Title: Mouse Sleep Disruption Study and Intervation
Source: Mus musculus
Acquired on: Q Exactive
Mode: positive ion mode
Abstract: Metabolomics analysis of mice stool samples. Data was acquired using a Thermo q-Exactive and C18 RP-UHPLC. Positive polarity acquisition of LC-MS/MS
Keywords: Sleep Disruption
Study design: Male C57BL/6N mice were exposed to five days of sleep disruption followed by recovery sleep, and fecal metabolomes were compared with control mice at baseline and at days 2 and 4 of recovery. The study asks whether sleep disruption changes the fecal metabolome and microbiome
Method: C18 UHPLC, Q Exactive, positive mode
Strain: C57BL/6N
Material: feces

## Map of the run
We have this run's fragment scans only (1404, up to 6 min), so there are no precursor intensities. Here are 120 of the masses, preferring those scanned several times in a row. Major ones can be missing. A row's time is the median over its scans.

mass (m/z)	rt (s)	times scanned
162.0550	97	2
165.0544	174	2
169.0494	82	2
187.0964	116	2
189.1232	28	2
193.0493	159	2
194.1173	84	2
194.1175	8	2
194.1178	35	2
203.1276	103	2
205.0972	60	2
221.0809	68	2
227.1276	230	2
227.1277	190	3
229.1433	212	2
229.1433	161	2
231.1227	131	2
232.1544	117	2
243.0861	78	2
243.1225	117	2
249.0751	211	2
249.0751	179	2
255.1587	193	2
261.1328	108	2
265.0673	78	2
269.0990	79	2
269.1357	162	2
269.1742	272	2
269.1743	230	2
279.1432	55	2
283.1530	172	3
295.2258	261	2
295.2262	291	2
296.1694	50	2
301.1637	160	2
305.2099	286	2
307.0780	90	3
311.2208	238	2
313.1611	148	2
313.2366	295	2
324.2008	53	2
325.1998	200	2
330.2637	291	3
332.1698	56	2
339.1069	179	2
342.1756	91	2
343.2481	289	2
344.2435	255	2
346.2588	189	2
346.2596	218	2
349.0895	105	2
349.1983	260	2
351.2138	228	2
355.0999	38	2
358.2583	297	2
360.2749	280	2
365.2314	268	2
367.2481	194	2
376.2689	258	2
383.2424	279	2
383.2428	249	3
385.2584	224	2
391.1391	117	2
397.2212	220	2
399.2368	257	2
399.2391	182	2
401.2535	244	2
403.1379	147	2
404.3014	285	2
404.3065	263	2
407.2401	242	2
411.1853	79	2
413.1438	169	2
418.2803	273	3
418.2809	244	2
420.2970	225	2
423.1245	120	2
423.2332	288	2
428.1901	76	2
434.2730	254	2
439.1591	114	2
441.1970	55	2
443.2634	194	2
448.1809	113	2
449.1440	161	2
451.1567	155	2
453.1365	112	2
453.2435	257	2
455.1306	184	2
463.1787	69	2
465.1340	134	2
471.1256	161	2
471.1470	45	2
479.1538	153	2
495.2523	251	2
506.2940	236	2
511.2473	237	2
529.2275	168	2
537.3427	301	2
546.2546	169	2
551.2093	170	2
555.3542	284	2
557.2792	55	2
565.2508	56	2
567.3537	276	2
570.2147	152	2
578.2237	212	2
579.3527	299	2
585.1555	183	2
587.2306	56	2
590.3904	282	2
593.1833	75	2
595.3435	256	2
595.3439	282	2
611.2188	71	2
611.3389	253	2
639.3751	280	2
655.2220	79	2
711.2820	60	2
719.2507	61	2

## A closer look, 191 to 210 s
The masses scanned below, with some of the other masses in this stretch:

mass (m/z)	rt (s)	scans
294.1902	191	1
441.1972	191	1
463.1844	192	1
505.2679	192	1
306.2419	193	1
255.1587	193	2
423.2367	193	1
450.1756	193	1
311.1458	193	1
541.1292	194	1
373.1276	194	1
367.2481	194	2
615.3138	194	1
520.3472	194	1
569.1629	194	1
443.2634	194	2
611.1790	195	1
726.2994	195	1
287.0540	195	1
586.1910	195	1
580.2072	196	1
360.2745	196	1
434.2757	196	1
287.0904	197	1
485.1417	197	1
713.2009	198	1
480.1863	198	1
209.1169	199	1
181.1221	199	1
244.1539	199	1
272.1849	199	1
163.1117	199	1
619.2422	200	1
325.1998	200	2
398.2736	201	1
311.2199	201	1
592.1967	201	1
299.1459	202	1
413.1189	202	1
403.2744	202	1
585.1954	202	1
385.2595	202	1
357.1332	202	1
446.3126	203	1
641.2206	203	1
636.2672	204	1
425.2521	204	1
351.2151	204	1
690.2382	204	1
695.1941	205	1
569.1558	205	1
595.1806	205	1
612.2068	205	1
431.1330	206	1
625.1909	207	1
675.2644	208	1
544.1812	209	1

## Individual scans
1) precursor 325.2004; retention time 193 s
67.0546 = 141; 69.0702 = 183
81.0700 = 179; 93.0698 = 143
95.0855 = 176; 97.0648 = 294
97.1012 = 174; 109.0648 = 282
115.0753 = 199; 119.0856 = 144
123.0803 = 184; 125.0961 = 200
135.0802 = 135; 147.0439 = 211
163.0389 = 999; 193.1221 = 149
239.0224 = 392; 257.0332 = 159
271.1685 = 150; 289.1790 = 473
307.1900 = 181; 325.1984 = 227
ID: Ion C18H29O5+, likely [M+H]+ of C18H28O5; structure open.
Assigned peaks:
67.0546 C5H7+
69.0702 C5H9+
81.0700 C6H9+
93.0698 C7H9+
95.0855 C7H11+
97.0648 C6H9O+
97.1012 C7H13+
109.0648 C7H9O+
115.0753 C6H11O2+
119.0856 C9H11+
123.0803 C8H11O+
125.0961 C8H13O+
135.0802 C9H11O+
147.0439 C9H7O2+
163.0389 C9H7O3+
193.1221 C12H17O2+
271.1685 C18H23O2+
289.1790 C18H25O3+
307.1900 C18H27O4+
325.1984 precursor

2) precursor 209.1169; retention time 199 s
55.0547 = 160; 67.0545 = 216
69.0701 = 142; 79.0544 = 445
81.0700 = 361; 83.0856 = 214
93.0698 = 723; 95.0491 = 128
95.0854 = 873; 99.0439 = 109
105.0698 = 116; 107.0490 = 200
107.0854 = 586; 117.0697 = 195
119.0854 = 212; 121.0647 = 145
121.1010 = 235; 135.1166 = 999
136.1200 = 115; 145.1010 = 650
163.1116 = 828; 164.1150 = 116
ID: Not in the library, but it fragments like Dihydroactinidiolide (CC1(C)CCCC2(C)OC(=O)C=C12) offset by +27.9949 = +CO. So [M+H]+ of C12H16O3. Treat the relationship as a lead only.
Assigned peaks:
55.0547 C4H7+
67.0545 C5H7+
69.0701 C5H9+
79.0544 C6H7+
81.0700 C6H9+
93.0698 C7H9+
95.0491 C6H7O+
95.0854 C7H11+
105.0698 C8H9+
107.0490 C7H7O+
107.0854 C8H11+
117.0697 C9H9+
119.0854 C9H11+
121.0647 C8H9O+
121.1010 C9H13+
135.1166 C10H15+
145.1010 C11H13+
163.1116 C11H15O+

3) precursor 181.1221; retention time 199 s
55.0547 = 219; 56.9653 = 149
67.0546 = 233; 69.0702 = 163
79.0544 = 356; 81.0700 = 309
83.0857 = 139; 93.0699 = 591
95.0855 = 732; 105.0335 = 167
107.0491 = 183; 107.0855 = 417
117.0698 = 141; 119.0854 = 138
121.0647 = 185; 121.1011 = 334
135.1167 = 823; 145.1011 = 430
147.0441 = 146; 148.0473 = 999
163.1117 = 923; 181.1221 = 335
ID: Ion formula C11H17O2+; adduct and structure open.
Assigned peaks:
55.0547 C4H7+
67.0546 C5H7+
69.0702 C5H9+
79.0544 C6H7+
81.0700 C6H9+
83.0857 C6H11+
93.0699 C7H9+
95.0855 C7H11+
107.0491 C7H7O+
107.0855 C8H11+
117.0698 C9H9+
119.0854 C9H11+
121.0647 C8H9O+
121.1011 C9H13+
135.1167 C10H15+
145.1011 C11H13+
163.1117 C11H15O+
181.1221 precursor

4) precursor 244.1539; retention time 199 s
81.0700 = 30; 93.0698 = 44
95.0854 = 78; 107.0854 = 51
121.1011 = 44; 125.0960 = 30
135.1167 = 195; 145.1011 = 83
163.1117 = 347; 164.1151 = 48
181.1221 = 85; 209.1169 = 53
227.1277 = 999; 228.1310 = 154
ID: Ion formula C12H22NO4+; adduct and structure open.
Assigned peaks:
93.0698 C7H9+
95.0854 C7H11+
107.0854 C8H11+
121.1011 C9H13+
135.1167 C10H15+
145.1011 C11H13+
163.1117 C11H15O+
181.1221 C11H17O2+
209.1169 C12H17O3+
227.1277 C12H19O4+

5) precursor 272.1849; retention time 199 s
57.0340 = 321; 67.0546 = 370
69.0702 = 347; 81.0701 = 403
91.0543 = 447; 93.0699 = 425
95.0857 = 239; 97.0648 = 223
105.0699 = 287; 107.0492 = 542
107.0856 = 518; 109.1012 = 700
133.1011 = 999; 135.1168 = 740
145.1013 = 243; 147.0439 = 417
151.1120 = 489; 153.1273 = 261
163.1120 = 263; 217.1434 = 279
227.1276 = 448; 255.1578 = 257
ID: Ion formula C14H26NO4+; adduct and structure open.
Assigned peaks:
57.0340 C3H5O+
67.0546 C5H7+
69.0702 C5H9+
81.0701 C6H9+
91.0543 C7H7+
93.0699 C7H9+
95.0857 C7H11+
97.0648 C6H9O+
105.0699 C8H9+
107.0492 C7H7O+
107.0856 C8H11+
109.1012 C8H13+
133.1011 C10H13+
135.1168 C10H15+
145.1013 C11H13+
147.0439 C9H7O2+
151.1120 C10H15O+
153.1273 C10H17O+
163.1120 C11H15O+
217.1434 C11H21O4+
227.1276 C12H19O4+
255.1578 C14H23O4+

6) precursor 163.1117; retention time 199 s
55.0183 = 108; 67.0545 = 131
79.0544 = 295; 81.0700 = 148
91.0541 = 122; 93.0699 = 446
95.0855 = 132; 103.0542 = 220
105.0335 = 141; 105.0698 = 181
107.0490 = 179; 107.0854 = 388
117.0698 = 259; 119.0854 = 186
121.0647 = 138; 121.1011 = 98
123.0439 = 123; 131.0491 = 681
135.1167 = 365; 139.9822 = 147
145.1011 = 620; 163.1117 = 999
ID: Ion formula C11H15O+; adduct and structure open.
Assigned peaks:
55.0183 C3H3O+
67.0545 C5H7+
79.0544 C6H7+
81.0700 C6H9+
91.0541 C7H7+
93.0699 C7H9+
95.0855 C7H11+
103.0542 C8H7+
105.0335 C7H5O+
105.0698 C8H9+
107.0490 C7H7O+
107.0854 C8H11+
117.0698 C9H9+
119.0854 C9H11+
121.0647 C8H9O+
121.1011 C9H13+
135.1167 C10H15+
145.1011 C11H13+
163.1117 precursor

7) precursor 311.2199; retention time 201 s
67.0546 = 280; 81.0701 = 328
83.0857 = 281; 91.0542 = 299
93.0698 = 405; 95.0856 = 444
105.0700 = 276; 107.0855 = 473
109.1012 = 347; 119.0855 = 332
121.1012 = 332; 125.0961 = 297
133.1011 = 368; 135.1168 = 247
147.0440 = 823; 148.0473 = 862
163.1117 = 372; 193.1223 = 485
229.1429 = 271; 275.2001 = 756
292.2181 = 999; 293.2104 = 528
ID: Ion formula C18H31O4+; adduct and structure open.
Assigned peaks:
67.0546 C5H7+
81.0701 C6H9+
83.0857 C6H11+
91.0542 C7H7+
93.0698 C7H9+
95.0856 C7H11+
105.0700 C8H9+
107.0855 C8H11+
109.1012 C8H13+
119.0855 C9H11+
121.1012 C9H13+
125.0961 C8H13O+
133.1011 C10H13+
135.1168 C10H15+
147.0440 C9H7O2+
163.1117 C11H15O+
193.1223 C12H17O2+
229.1429 C12H21O4+
275.2001 C18H27O2+
293.2104 C18H29O3+

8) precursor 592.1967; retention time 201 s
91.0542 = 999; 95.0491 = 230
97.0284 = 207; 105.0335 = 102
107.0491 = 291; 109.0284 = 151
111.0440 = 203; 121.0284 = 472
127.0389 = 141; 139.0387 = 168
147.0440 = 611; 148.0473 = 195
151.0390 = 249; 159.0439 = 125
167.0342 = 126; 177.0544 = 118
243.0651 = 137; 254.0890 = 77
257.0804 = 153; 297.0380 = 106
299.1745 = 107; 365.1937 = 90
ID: Low-mass fragments fit 91.0542 C7H7+. Often a marker: 91.0542 (benzyl or tropylium); isomers are possible.

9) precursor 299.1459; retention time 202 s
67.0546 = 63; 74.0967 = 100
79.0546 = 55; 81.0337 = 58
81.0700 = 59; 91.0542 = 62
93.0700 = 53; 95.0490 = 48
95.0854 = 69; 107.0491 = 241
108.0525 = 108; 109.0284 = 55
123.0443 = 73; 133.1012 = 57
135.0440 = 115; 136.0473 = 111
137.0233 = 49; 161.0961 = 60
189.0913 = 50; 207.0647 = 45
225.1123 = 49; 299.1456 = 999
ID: Low-mass fragments fit 133.1012 C10H13+, 95.0854 C7H11+, 93.0700 C7H9+, 91.0542 C7H7+, 81.0700 C6H9+, 81.0337 C5H5O+, 79.0546 C6H7+, 74.0967 C4H12N+, 67.0546 C5H7+. Often a marker: 91.0542 (benzyl or tropylium); isomers are possible.

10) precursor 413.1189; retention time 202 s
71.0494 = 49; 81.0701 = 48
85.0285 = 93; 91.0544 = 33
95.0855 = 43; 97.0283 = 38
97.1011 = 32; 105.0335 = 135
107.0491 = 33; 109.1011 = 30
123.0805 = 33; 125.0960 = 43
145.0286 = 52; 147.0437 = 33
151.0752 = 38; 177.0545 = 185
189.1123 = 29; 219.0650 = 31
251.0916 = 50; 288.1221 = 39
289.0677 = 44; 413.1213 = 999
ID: Candidate ion formulas, none certain: C17H21N2O10+ 0.57. Top candidate: [M+H]+ of C17H20N2O10. Under C17H21N2O10+: assigned ions: 289.0677 C10H13N2O8+, 288.1221 C16H18NO4+, 251.0916 C13H15O5+, 219.0650 C12H11O4+, 189.1123 C9H17O4+, 177.0545 C10H9O3+, 151.0752 C9H11O2+, 147.0437 C9H7O2+, 145.0286 C9H5O2+, 125.0960 C8H13O+, 123.0805 C8H11O+, 109.1011 C8H13+, 107.0491 C7H7O+, 105.0335 C7H5O+, 97.1011 C7H13+, 97.0283 C5H5O2+, 95.0855 C7H11+, 91.0544 C7H7+, 85.0285 C4H5O2+, 81.0701 C6H9+, 71.0494 C4H7O+.

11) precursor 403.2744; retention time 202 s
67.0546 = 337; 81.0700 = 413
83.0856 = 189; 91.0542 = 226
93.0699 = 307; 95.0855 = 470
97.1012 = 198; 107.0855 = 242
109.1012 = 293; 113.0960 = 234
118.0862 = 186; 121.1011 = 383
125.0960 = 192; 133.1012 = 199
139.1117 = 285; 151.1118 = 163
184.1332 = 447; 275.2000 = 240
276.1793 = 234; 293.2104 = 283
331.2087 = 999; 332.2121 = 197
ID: Low-mass fragments fit 151.1118 C10H15O+, 133.1012 C10H13+, 121.1011 C9H13+, 118.0862 C5H12NO2+, 109.1012 C8H13+, 107.0855 C8H11+, 97.1012 C7H13+, 95.0855 C7H11+, 93.0699 C7H9+, 91.0542 C7H7+, 83.0856 C6H11+, 81.0700 C6H9+, 67.0546 C5H7+. Often a marker: 91.0542 (benzyl or tropylium); isomers are possible. Candidate ion formulas, none certain: C19H39N4O3S+ 0.08.

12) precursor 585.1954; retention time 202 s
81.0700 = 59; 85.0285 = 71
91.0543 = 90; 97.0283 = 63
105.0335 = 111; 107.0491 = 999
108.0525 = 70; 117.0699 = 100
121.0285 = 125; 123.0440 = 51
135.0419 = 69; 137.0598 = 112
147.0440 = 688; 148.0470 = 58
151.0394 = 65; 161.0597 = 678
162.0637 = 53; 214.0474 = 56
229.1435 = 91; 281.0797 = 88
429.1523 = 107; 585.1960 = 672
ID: Low-mass fragments fit 117.0699 C9H9+, 91.0543 C7H7+, 85.0285 C4H5O2+, 81.0700 C6H9+.

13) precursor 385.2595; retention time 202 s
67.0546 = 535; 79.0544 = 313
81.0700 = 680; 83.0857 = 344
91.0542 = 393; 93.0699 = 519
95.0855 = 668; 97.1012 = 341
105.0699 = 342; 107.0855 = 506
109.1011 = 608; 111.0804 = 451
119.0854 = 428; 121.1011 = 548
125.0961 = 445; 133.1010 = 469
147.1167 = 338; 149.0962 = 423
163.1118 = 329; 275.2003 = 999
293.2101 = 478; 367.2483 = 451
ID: Ion formula C21H37O6+; adduct and structure open.
Assigned peaks:
67.0546 C5H7+
79.0544 C6H7+
81.0700 C6H9+
83.0857 C6H11+
91.0542 C7H7+
93.0699 C7H9+
95.0855 C7H11+
97.1012 C7H13+
105.0699 C8H9+
107.0855 C8H11+
109.1011 C8H13+
111.0804 C7H11O+
119.0854 C9H11+
121.1011 C9H13+
125.0961 C8H13O+
133.1010 C10H13+
147.1167 C11H15+
149.0962 C10H13O+
163.1118 C11H15O+
275.2003 C18H27O2+
293.2101 C18H29O3+
367.2483 C21H35O5+

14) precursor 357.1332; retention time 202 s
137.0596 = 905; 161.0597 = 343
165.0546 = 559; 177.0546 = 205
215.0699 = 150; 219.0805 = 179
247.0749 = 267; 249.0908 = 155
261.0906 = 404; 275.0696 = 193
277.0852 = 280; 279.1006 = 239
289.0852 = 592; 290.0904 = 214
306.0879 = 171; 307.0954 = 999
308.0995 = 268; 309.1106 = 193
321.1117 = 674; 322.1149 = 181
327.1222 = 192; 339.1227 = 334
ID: Ion formula C20H21O6+; adduct and structure open.
Assigned peaks:
137.0596 C8H9O2+
161.0597 C10H9O2+
165.0546 C9H9O3+
177.0546 C10H9O3+
215.0699 C13H11O3+
219.0805 C16H11O+
247.0749 C17H11O2+
249.0908 C17H13O2+
261.0906 C18H13O2+
275.0696 C18H11O3+
277.0852 C18H13O3+
279.1006 C18H15O3+
289.0852 C19H13O3+
306.0879 C19H14O4+•
307.0954 C19H15O4+
309.1106 C19H17O4+
321.1117 C20H17O4+
327.1222 C19H19O5+
339.1227 C20H19O5+

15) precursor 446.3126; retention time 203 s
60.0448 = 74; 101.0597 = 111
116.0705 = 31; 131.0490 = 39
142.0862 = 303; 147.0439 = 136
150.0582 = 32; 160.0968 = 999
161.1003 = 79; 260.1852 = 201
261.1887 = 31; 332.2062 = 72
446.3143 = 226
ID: Candidate ion formulas, none certain: C23H44NO7+ 0.58. Top candidate: [M+H]+ of C23H43NO7. Under C23H44NO7+: assigned product ions: 332.2062 C16H30NO6+, 260.1852 C13H26NO4+, 160.0968 C7H14NO3+, 147.0439 C9H7O2+, 142.0862 C7H12NO2+, 101.0597 C5H9O2+, 60.0448 C2H6NO+.

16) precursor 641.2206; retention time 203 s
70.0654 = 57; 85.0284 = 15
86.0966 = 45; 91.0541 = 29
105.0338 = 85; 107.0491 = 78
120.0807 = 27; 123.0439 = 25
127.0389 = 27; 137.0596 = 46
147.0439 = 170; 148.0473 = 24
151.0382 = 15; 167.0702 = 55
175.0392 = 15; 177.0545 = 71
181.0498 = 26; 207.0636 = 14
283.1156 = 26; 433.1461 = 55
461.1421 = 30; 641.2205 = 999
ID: Low-mass fragments fit 120.0807 C8H10N+, 91.0541 C7H7+, 86.0966 C5H12N+, 85.0284 C4H5O2+, 70.0654 C4H8N+. Often a marker: 120.0807 (phenylalanine immonium), 91.0541 (benzyl or tropylium), 86.0966 (leucine or isoleucine immonium); isomers are possible.

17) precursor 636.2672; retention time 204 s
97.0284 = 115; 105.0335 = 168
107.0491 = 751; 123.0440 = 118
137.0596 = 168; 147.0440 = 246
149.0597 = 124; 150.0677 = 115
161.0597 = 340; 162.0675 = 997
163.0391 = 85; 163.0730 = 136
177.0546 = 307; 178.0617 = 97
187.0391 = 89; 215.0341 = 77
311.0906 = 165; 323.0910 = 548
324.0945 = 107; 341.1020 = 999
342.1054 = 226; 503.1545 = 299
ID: Candidate ion formulas, none certain: C31H42NO13+ 0.08.

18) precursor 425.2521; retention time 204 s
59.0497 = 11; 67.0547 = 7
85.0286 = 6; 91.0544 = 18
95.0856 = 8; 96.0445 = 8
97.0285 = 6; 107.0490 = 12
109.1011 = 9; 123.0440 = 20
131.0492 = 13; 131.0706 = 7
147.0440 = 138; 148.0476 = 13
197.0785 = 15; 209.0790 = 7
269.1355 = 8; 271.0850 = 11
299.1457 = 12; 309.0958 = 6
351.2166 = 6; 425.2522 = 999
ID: Low-mass fragments fit 131.0706 C6H11O3+, 109.1011 C8H13+, 96.0445 C5H6NO+, 95.0856 C7H11+, 91.0544 C7H7+, 59.0497 C3H7O+. Candidate ion formulas, none certain: C21H38NaO7+ 0.08.

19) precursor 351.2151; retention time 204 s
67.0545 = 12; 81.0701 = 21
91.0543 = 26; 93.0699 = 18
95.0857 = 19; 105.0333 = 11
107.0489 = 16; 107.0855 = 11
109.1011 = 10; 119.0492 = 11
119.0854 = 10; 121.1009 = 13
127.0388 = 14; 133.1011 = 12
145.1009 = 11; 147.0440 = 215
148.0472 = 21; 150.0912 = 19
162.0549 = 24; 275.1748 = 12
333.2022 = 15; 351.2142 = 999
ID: Tentative composition C20H31O5+. A better scan would help confirm this.
Assigned peaks:
67.0545 C5H7+
81.0701 C6H9+
91.0543 C7H7+
93.0699 C7H9+
95.0857 C7H11+
105.0333 C7H5O+
107.0489 C7H7O+
107.0855 C8H11+
109.1011 C8H13+
119.0492 C8H7O+
119.0854 C9H11+
121.1009 C9H13+
127.0388 C6H7O3+
133.1011 C10H13+
145.1009 C11H13+
147.0440 C9H7O2+
351.2142 precursor

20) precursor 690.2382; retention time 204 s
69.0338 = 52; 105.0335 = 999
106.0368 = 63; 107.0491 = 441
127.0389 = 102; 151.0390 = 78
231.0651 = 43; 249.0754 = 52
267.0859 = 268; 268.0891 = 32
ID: [M+NH4]+ of C33H36O15; a weak lead is O=C(OCC1OC(Oc2ccccc2C(=O)OCc2ccccc2OC2OC(CO)C(O)C(O)C2O)C(O)C(O)C1O)c1ccccc1 or something close to it.
Assigned peaks:
69.0338 C4H5O+
105.0335 C7H5O+
107.0491 C7H7O+
127.0389 C6H7O3+
151.0390 C8H7O3+
231.0651 C13H11O4+
249.0754 C13H13O5+
267.0859 C13H15O6+

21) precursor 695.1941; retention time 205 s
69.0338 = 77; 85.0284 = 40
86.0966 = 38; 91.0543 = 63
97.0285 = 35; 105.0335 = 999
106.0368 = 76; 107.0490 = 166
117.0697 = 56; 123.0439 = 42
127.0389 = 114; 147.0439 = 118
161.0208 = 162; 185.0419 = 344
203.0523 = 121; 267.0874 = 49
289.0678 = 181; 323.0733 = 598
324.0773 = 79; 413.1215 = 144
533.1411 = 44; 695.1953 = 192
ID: Appears at about the same time as scan 20, and together they fit one molecule, C33H36O15, as [M+NH4]+ there and [M+Na]+ here. So this ion is probably C33H36NaO15+.
Assigned peaks:
69.0338 C4H5O+
91.0543 C7H7+
105.0335 C7H5O+
107.0490 C7H7O+
117.0697 C9H9+
123.0439 C7H7O2+
127.0389 C6H7O3+
147.0439 C9H7O2+
161.0208 C7H6NaO3+
185.0419 C6H10NaO5+
203.0523 C6H12NaO6+
267.0874 C13H15O6+
289.0678 C13H14NaO6+
323.0733 C13H16NaO8+
533.1411 C27H26NaO10+
695.1953 precursor

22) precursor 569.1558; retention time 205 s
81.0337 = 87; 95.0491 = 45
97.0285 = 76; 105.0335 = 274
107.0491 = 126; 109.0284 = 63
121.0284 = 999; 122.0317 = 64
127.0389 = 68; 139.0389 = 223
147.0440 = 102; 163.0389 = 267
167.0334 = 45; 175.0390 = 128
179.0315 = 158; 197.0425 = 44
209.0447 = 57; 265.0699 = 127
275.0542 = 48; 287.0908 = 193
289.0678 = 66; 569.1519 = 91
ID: Low-mass fragments fit 97.0285 C5H5O2+, 81.0337 C5H5O+.

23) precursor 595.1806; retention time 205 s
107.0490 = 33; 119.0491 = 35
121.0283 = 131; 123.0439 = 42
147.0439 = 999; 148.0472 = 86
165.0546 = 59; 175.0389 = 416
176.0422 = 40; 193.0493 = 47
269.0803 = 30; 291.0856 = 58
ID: Tentative composition C31H31O12+.
Assigned peaks:
121.0283 C7H5O2+
123.0439 C7H7O2+
147.0439 C9H7O2+
165.0546 C9H9O3+
175.0389 C10H7O3+
193.0493 C10H9O4+
291.0856 C15H15O6+

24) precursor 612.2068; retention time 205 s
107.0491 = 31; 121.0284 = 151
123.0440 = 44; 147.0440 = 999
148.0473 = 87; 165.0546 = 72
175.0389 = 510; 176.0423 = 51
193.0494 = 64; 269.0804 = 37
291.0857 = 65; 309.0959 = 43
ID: Ion C31H34NO12+, likely [M+NH4]+ of C31H30O12; structure open.
Assigned peaks:
121.0284 C7H5O2+
123.0440 C7H7O2+
147.0440 C9H7O2+
165.0546 C9H9O3+
175.0389 C10H7O3+
193.0494 C10H9O4+
291.0857 C15H15O6+
309.0959 C15H17O7+

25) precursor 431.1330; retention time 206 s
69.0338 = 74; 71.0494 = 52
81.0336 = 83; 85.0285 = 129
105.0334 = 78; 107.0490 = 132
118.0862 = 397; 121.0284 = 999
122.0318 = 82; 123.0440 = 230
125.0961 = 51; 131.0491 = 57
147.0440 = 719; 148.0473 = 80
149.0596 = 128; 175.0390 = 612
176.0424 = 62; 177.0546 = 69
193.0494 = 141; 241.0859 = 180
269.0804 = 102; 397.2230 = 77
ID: Tentative composition C22H23O9+.
Assigned peaks:
69.0338 C4H5O+
71.0494 C4H7O+
81.0336 C5H5O+
85.0285 C4H5O2+
105.0334 C7H5O+
107.0490 C7H7O+
121.0284 C7H5O2+
123.0440 C7H7O2+
125.0961 C8H13O+
131.0491 C9H7O+
147.0440 C9H7O2+
149.0596 C9H9O2+
175.0390 C10H7O3+
177.0546 C10H9O3+
193.0494 C10H9O4+
241.0859 C15H13O3+
269.0804 C16H13O4+

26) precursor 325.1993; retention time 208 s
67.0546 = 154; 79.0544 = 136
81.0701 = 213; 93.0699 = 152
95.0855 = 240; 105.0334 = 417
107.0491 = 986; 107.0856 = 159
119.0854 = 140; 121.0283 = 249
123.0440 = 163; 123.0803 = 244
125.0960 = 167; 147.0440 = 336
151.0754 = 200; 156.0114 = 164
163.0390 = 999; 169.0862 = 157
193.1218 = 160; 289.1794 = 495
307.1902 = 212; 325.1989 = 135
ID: Tentative composition C18H29O5+.
Assigned peaks:
67.0546 C5H7+
79.0544 C6H7+
81.0701 C6H9+
93.0699 C7H9+
95.0855 C7H11+
105.0334 C7H5O+
107.0491 C7H7O+
107.0856 C8H11+
119.0854 C9H11+
121.0283 C7H5O2+
123.0440 C7H7O2+
123.0803 C8H11O+
125.0960 C8H13O+
147.0440 C9H7O2+
151.0754 C9H11O2+
163.0390 C9H7O3+
169.0862 C9H13O3+
193.1218 C12H17O2+
289.1794 C18H25O3+
307.1902 C18H27O4+
325.1989 precursor

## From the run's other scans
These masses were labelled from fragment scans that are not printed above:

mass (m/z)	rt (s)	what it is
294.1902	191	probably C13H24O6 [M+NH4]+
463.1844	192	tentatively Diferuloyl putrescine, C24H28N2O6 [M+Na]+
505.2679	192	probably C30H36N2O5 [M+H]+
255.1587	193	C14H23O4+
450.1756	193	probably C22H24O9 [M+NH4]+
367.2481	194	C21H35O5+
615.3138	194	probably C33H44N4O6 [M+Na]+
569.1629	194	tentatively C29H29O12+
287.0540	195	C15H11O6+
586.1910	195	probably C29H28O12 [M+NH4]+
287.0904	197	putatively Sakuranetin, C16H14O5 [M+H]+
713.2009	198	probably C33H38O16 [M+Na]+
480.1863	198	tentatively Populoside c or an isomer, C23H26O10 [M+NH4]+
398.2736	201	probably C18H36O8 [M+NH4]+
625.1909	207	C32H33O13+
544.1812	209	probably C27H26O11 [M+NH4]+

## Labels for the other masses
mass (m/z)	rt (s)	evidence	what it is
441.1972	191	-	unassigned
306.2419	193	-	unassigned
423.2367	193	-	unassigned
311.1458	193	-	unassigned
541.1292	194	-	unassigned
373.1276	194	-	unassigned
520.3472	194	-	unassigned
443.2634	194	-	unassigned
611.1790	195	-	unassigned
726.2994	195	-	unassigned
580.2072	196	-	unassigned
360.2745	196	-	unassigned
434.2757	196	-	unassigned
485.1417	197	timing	probably [M+Na]+ of the molecule that gives 480.1863 (tentatively Populoside c or an isomer)
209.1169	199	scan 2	probably C12H16O3 [M+H]+
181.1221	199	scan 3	C11H17O2+
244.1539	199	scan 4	C12H22NO4+
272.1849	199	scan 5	C14H26NO4+
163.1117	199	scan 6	C11H15O+
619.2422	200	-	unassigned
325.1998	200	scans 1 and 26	probably C18H28O5 [M+H]+
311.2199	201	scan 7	C18H31O4+
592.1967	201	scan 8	unassigned
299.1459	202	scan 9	unassigned
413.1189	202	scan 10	unassigned
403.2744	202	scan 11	unassigned
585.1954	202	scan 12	unassigned
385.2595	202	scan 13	C21H37O6+
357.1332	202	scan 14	C20H21O6+
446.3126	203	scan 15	unassigned
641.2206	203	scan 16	unassigned
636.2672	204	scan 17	unassigned
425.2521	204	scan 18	unassigned
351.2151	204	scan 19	tentatively C20H31O5+
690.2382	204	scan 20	tentatively O=C(OCC1OC(Oc2ccccc2C(=O)OCc2ccccc2OC2OC(CO)C(O)C(O)C2O)C(O)C(O)C1O)c1ccccc1 or an isomer, C33H36O15 [M+NH4]+
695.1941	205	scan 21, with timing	probably [M+Na]+ of the molecule that gives 690.2382 (C33H36O15)
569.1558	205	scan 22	unassigned
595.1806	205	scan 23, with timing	probably [M+H]+ of the molecule that gives 612.2068 (C31H30O12)
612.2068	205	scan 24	probably C31H30O12 [M+NH4]+
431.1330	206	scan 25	tentatively C22H23O9+
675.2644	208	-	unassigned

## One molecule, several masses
- At 198 s, 2 masses probably come from one molecule, tentatively Populoside c or an isomer (C23H26O10): 480.1863 [M+NH4]+ and 485.1417 [M+Na]+.
- At 204 s, 2 masses probably come from one molecule, tentatively O=C(OCC1OC(Oc2ccccc2C(=O)OCc2ccccc2OC2OC(CO)C(O)C(O)C2O)C(O)C(O)C1O)c1ccccc1 or an isomer (C33H36O15): 690.2382 [M+NH4]+ and 695.1941 [M+Na]+.
- At 205 s, 2 masses probably come from one molecule, C31H30O12: 612.2068 [M+NH4]+ and 595.1806 [M+H]+.